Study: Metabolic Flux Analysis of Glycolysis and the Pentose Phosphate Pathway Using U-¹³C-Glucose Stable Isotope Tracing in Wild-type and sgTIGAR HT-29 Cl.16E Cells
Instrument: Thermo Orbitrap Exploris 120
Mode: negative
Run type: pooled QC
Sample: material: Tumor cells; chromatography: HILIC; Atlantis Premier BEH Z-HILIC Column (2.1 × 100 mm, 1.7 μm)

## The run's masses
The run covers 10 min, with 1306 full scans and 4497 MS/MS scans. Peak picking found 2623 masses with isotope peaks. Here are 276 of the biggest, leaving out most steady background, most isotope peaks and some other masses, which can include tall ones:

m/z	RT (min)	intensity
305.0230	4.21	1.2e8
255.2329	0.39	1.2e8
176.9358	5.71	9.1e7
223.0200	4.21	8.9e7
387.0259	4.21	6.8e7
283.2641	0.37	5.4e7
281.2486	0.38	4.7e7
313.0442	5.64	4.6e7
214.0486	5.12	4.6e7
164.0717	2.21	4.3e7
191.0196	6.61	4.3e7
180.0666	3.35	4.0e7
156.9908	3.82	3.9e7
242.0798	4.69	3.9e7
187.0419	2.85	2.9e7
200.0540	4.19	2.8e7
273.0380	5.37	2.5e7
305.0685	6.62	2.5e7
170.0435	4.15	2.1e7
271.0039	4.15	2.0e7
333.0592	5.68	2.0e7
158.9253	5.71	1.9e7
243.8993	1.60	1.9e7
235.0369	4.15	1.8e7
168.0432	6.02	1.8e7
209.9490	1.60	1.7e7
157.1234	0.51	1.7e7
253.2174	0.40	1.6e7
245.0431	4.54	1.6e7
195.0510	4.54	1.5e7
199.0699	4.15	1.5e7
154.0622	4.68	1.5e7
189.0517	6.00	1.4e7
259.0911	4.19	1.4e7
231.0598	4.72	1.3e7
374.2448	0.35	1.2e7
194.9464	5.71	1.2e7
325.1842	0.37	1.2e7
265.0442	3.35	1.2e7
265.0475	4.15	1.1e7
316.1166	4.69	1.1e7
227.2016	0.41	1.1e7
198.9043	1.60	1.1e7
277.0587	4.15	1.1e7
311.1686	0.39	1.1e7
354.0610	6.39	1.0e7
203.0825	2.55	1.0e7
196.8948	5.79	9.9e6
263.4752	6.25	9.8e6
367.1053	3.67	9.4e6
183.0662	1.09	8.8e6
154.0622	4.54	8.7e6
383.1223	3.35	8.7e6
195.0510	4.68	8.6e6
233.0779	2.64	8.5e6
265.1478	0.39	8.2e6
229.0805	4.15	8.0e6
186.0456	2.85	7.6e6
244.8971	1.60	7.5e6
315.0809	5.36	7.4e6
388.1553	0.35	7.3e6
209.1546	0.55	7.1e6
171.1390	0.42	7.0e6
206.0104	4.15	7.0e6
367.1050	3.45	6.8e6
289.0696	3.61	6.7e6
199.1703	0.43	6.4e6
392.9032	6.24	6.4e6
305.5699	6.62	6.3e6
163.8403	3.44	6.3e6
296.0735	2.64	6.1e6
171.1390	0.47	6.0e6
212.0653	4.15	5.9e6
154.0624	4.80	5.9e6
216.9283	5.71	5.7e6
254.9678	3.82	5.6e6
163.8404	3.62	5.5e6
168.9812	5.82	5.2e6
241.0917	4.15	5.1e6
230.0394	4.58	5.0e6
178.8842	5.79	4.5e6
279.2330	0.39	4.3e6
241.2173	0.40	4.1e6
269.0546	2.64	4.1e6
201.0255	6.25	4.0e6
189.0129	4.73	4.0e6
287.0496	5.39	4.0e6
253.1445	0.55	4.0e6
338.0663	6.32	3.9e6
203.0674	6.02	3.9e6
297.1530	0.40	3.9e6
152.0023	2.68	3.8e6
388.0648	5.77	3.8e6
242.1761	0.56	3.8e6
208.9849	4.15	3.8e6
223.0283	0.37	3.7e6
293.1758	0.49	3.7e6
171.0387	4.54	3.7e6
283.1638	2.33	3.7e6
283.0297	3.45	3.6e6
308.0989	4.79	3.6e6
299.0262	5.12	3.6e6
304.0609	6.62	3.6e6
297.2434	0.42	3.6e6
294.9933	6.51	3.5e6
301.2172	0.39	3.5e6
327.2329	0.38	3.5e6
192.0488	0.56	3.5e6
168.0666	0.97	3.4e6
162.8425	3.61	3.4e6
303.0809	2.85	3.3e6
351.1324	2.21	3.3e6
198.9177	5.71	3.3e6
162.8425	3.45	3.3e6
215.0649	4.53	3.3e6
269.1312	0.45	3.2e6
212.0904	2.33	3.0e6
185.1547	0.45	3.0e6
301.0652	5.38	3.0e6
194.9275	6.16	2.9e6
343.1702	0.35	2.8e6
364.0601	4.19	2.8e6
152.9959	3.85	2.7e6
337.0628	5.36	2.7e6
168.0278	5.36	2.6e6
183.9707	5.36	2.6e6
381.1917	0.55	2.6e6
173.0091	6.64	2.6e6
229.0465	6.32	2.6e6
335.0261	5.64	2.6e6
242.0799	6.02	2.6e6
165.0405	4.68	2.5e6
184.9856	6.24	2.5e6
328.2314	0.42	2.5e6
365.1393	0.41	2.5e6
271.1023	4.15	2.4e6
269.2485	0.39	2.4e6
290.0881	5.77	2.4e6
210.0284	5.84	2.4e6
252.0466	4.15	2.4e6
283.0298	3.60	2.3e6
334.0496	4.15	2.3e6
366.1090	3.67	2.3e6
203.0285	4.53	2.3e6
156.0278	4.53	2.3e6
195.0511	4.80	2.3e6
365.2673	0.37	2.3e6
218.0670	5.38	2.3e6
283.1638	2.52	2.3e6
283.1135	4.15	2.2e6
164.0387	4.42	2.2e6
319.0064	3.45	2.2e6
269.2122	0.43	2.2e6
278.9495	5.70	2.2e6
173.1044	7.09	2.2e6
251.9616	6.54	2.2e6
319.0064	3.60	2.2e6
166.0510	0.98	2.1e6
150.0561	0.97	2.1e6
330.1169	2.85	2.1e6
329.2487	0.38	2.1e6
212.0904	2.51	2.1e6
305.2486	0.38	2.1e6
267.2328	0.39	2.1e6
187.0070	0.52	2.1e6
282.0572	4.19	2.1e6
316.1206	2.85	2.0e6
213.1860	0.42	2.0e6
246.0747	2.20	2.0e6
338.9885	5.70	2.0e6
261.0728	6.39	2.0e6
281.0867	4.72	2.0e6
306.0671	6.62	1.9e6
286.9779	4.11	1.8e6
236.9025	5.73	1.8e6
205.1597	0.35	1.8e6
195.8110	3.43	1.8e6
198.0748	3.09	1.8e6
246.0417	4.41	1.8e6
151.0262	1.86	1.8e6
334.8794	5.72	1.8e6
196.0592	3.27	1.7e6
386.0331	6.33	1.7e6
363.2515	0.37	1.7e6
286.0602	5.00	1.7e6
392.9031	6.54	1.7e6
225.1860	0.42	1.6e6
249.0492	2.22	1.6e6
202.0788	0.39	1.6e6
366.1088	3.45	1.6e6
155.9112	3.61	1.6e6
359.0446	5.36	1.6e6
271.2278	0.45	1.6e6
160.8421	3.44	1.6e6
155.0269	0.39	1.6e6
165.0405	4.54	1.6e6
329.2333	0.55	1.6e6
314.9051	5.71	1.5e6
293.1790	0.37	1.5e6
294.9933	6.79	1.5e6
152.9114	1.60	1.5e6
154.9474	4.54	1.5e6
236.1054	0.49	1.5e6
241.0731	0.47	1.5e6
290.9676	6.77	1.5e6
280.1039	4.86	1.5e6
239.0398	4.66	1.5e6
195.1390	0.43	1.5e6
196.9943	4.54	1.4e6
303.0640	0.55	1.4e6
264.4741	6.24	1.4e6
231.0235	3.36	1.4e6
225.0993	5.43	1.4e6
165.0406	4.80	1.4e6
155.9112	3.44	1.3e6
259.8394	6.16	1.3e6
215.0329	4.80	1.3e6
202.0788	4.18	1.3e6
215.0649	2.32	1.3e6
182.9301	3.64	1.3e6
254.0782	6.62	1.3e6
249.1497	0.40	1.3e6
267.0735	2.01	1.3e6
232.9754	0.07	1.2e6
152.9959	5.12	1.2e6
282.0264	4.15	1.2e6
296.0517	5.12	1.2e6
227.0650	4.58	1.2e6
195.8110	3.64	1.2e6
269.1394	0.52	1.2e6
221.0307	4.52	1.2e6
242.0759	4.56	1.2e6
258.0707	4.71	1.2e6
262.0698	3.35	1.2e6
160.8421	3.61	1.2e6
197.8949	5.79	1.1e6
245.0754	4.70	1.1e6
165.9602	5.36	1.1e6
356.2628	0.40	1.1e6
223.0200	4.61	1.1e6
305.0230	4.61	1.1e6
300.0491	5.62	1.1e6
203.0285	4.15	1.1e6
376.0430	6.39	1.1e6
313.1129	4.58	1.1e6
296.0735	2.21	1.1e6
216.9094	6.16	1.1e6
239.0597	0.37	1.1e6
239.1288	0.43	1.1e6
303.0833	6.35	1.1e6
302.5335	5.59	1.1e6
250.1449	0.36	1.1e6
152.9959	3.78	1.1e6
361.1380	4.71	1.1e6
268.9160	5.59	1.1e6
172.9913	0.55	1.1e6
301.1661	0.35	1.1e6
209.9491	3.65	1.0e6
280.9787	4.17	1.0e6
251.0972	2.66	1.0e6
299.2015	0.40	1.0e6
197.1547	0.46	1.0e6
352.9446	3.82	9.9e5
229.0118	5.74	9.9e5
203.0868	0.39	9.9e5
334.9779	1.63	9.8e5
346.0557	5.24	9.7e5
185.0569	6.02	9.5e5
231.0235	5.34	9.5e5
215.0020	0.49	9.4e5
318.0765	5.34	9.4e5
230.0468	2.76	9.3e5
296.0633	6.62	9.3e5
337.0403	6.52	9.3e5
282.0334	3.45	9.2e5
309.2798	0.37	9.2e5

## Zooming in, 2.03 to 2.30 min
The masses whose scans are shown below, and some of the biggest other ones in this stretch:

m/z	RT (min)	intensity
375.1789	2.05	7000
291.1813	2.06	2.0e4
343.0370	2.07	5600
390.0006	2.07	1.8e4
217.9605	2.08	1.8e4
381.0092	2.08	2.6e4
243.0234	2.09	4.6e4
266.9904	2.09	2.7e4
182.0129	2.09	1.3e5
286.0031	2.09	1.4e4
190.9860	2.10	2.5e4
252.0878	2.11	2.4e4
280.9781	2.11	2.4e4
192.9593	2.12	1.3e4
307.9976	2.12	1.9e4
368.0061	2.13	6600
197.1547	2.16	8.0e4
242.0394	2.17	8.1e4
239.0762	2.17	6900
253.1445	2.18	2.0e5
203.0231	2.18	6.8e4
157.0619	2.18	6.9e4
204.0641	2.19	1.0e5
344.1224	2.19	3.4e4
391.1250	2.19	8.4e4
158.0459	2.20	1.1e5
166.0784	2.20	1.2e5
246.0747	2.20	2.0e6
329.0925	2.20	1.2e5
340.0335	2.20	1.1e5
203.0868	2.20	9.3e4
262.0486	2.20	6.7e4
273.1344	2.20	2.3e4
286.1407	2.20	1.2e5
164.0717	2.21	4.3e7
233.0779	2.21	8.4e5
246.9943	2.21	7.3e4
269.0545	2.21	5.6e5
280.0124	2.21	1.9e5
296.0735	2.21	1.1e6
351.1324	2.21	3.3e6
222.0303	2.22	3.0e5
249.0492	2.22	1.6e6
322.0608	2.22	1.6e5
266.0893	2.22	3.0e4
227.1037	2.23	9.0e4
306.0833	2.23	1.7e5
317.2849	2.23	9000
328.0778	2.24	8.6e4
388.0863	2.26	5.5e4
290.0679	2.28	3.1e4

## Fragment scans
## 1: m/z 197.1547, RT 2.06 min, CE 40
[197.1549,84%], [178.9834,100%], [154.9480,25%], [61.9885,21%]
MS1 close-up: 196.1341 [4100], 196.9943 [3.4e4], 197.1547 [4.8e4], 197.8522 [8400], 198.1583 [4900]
Best ion formula, uncertain: C12H21O2-. Much of the strong signal is not assigned to this ion. The spectrum may be mixed.

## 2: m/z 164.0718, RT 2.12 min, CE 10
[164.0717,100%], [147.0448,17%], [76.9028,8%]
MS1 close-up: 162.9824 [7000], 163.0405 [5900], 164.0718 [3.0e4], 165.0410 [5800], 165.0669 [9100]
[M-H]- of C9H11NO2, probably Phenylalanine, NC(Cc1ccccc1)C(=O)O. Confidence 0.81. Likely class: Carboxylic acids and derivatives. This scan alone may not settle the call.
Assigned peaks: m/z 147.0448 C9H7O2- loss of NH3 | m/z 164.0717 precursor
Structure candidates for C9H11NO2 [M-H]-, most likely first: Phenylalanine, NC(Cc1ccccc1)C(=O)O 81% | none of these 19%

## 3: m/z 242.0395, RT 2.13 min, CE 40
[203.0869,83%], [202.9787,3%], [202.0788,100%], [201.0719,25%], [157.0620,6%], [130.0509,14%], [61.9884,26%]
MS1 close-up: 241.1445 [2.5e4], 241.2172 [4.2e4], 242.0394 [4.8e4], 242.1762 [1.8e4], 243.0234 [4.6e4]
No confident formula. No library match.

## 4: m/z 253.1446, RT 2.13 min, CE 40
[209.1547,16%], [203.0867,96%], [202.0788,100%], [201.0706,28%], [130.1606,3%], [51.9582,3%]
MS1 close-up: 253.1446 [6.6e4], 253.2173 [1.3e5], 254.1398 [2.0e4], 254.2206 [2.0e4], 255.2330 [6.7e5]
Composition C14H21O4-; not identified further. This scan alone may not settle the call. Much of the strong signal is not assigned to this ion. The spectrum may be mixed.

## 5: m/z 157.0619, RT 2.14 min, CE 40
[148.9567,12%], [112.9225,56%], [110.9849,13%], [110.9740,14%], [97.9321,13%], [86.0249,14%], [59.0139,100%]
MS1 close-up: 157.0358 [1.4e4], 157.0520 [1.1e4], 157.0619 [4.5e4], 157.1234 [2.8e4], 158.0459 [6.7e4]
Best ion formula, uncertain: C6H9N2O3-. Confidence 0.74. The spectrum may be mixed.
Assigned peaks: m/z 59.0139 C2H3O2- loss of C4H6N2O | m/z 86.0249 C3H4NO2- loss of C3H5NO
Structure candidates for C6H10N2O3 [M-H]-, most likely first: ethoxy-butenedioic acid diamide, CCOC(=CC(N)=O)C(N)=O 15% | N-Nitrosobis(2-oxopropyl)amine, CC(=O)CN(CC(C)=O)N=O 5% | none of these 80%

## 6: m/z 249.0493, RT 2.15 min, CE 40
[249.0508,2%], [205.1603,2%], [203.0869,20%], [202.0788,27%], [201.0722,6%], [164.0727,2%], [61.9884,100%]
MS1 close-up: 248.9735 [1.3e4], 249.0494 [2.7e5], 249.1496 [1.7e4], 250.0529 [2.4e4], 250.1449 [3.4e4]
Formula candidates: C4H14N2O8P- 0.15. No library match.

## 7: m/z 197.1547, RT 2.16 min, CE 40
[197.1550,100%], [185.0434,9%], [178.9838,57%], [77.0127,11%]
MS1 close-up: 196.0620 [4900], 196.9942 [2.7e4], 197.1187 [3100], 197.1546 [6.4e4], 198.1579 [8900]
Composition C12H21O2-; not identified further.

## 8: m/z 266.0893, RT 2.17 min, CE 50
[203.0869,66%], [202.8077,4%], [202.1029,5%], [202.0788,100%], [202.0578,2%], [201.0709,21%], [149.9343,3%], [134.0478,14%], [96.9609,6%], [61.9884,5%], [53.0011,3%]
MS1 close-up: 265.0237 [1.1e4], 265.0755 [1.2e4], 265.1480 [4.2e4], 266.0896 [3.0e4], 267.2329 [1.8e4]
Best ion formula, uncertain: C10H12N5O4-. Much of the strong signal is not assigned to this ion.

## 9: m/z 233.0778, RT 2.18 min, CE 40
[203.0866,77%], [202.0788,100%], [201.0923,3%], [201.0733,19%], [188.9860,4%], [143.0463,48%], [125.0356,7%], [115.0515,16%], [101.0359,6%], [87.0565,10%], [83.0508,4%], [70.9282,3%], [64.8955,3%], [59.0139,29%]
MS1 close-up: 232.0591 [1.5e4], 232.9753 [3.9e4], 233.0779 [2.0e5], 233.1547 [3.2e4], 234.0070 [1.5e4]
Composition C8H13N2O6-; not identified further. This scan alone may not settle the call. Much of the strong signal is not assigned to this ion.

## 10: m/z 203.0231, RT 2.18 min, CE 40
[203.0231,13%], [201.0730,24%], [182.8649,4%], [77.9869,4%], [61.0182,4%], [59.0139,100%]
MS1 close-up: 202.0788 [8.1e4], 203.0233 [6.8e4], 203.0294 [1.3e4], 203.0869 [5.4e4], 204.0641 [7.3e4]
Small ions: 59.0139 C2H3O2-. Formula candidates: C4H11O7S- 0.17. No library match. The spectrum may be mixed.

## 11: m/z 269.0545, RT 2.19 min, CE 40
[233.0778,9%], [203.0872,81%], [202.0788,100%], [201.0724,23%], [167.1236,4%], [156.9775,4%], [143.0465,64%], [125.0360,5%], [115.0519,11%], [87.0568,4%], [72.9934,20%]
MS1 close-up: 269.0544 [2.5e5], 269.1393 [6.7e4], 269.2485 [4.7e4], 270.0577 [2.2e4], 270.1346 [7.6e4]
Comes out with scan 9, and the two masses fit one molecule, C8H14N2O6, as [M-H]- there and [M+Cl]- here. That would make the ion C8H14ClN2O6-.

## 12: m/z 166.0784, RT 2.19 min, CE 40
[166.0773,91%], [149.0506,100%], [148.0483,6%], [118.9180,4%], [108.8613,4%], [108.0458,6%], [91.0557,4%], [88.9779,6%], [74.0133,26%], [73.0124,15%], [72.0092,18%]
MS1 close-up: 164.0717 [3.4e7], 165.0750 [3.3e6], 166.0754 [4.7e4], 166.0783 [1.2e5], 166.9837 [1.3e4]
No confident formula. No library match.

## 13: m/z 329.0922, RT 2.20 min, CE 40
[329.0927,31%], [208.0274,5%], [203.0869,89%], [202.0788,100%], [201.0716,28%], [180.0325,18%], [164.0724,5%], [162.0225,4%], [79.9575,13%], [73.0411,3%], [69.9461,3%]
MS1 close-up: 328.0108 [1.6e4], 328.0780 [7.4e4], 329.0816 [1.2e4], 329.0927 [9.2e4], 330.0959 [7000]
Formula candidates: C20H16ClF2- 0.25; C20H13N2O3- 0.24. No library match.

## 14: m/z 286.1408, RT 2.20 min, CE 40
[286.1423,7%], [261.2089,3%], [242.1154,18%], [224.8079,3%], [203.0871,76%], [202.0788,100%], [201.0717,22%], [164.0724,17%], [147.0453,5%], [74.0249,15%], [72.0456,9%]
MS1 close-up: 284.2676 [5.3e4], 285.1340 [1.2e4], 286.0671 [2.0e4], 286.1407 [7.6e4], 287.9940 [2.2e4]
Small ions: 74.0249 C2H4NO2-, 72.0456 C3H6NO-. No confident formula. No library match.

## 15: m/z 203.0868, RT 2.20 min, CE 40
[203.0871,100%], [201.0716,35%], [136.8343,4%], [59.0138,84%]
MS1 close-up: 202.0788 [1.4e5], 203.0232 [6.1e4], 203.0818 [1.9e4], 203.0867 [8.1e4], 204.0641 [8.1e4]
Best ion formula, uncertain: C16H11-. Possibly formed in the source. The spectrum may be mixed.

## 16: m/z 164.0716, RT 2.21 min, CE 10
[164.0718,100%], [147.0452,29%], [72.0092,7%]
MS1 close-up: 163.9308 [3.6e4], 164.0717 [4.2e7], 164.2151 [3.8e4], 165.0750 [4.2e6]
[M-H]- of C9H11NO2: Phenylalanine, NC(Cc1ccccc1)C(=O)O. Confidence 0.97.
Assigned peaks: m/z 72.0092 C2H2NO2- loss of C7H8 | m/z 147.0452 C9H7O2- loss of NH3 | m/z 164.0718 precursor
Structure candidates for C9H11NO2 [M-H]-, most likely first: Phenylalanine, NC(Cc1ccccc1)C(=O)O 97% | none of these 3%

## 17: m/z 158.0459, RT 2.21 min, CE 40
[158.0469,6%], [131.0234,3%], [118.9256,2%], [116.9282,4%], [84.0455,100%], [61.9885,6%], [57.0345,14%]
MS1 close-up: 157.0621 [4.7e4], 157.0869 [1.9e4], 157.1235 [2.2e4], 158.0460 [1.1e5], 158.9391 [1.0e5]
Likely formula C6H9NO4 ([M-H]-, ion C6H8NO4-). Confidence 0.97.
Assigned peaks: m/z 57.0345 C3H5O- | m/z 84.0455 C4H6NO- loss of C2H2O3 | m/z 158.0469 precursor
Structure candidates for C6H9NO4 [M-H]-, most likely first: 3-acetyl-1,3-oxazolidine-4-carboxylic acid, CC(=O)N1COCC1C(=O)O 13% | 2-acetyl-1,2-oxazolidine-3-carboxylic acid, CC(=O)N1OCCC1C(=O)O 6% | O=C(O)C12COCN1COC2 (in silico) 3% | none of these 78%

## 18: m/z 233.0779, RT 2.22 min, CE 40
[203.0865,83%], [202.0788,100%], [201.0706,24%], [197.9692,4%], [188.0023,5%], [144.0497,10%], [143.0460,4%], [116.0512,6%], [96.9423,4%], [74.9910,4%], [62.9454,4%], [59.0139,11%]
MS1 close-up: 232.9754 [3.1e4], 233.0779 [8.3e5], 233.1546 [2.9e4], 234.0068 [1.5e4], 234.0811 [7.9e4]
Composition C8H13N2O6-; not identified further. This scan alone may not settle the call. Much of the strong signal is not assigned to this ion.

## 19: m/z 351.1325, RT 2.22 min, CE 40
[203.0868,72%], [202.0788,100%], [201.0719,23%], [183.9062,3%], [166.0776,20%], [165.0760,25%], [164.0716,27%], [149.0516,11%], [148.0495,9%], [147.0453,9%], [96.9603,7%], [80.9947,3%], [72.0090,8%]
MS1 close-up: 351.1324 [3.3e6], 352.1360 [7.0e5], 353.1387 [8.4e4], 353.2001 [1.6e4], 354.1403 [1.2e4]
Appears at about the same time as scan 2, and the two masses fit one molecule, C9H11NO2, as [M-H]- there and [2M+Na-2H]- here. From this scan alone: Small ions: 72.0090 C2H2NO2-. Formula candidates: C18H18F3N2O2- 0.35. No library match.

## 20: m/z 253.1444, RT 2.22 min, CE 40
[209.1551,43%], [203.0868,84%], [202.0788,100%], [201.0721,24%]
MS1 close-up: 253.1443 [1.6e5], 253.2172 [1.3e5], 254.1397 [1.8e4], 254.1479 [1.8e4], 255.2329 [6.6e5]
Composition C14H21O4-; not identified further. This scan alone may not settle the call. Much of the strong signal is not assigned to this ion.

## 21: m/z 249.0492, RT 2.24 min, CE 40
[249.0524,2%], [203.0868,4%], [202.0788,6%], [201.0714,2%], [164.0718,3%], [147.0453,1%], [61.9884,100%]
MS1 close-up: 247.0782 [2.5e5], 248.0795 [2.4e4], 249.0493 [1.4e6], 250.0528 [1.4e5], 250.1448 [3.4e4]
Formula candidates: C4H14N2O8P- 0.14. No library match.

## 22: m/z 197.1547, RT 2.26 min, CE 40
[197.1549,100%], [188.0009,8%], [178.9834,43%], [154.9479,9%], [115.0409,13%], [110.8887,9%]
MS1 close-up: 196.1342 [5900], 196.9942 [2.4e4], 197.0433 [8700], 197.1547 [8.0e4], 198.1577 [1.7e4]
Composition C12H21O2-; not identified further.

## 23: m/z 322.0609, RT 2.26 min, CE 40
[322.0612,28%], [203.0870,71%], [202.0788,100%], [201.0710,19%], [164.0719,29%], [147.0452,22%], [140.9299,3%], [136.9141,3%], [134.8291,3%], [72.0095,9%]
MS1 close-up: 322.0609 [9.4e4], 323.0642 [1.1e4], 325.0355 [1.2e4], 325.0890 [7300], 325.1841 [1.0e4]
Small ions: 72.0095 C2H2NO2-. Formula candidates: C17H12ClF3N- 0.24. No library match.

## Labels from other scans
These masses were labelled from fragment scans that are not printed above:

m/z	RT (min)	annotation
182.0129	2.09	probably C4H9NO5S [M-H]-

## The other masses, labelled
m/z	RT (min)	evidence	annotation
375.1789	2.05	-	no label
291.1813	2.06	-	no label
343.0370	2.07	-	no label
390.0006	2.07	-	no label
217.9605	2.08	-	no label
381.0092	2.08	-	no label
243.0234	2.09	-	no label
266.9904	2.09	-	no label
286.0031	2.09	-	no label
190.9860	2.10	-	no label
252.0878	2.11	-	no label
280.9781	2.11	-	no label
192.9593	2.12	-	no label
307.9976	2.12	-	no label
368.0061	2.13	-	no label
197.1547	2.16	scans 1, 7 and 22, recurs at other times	tentatively C12H21O2- (the spectrum may be mixed) (perhaps background, or a peak's tail)
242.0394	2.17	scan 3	no label
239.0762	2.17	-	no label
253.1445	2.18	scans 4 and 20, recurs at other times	probably C14H21O4- (the spectrum may be mixed) (perhaps background, or a peak's tail)
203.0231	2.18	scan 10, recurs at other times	no label (perhaps background, or a peak's tail)
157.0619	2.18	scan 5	tentatively C6H9N2O3- (the spectrum may be mixed)
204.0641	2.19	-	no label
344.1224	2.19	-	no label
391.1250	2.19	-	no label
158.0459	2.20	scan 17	probably C6H9NO4 [M-H]-
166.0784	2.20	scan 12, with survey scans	probably an isotope peak of 164.0717
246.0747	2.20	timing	probably [M-H+CH3COONa]- of the molecule that gives 164.0717 (likely Phenylalanine)
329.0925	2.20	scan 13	no label
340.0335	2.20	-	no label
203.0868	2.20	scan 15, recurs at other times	tentatively C16H11- (the spectrum may be mixed) (perhaps background, or a peak's tail)
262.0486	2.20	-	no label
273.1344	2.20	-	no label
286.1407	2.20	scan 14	no label
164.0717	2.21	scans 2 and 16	likely Phenylalanine, C9H11NO2 [M-H]-
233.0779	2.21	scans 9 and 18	probably C8H13N2O6- (the spectrum may be mixed), which with 269.0545 and 296.0735 fits [M-H]- of C8H14N2O6
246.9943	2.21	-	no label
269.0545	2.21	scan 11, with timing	probably [M+Cl]- of the molecule that gives 233.0779 (C8H14N2O6)
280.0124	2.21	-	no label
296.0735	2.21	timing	probably [M+NO3]- of the molecule that gives 233.0779 (C8H14N2O6)
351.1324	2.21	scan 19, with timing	probably [2M+Na-2H]- of the molecule that gives 164.0717 (likely Phenylalanine)
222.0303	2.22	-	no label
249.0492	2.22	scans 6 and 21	no label
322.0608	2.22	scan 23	no label
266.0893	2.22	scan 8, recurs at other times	tentatively C10H12N5O4- (the spectrum may be mixed) (perhaps background, or a peak's tail)
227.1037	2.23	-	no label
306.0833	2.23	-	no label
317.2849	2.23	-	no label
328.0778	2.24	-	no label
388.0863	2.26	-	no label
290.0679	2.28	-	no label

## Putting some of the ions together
- At 2.21 min, 3 masses probably come from one molecule, likely Phenylalanine (C9H11NO2): 164.0717 [M-H]-, 246.0747 [M-H+CH3COONa]- and 351.1324 [2M+Na-2H]-.
- At 2.21 min, 3 masses probably come from one molecule, C8H14N2O6: 233.0779 [M-H]-, 269.0545 [M+Cl]- and 296.0735 [M+NO3]-.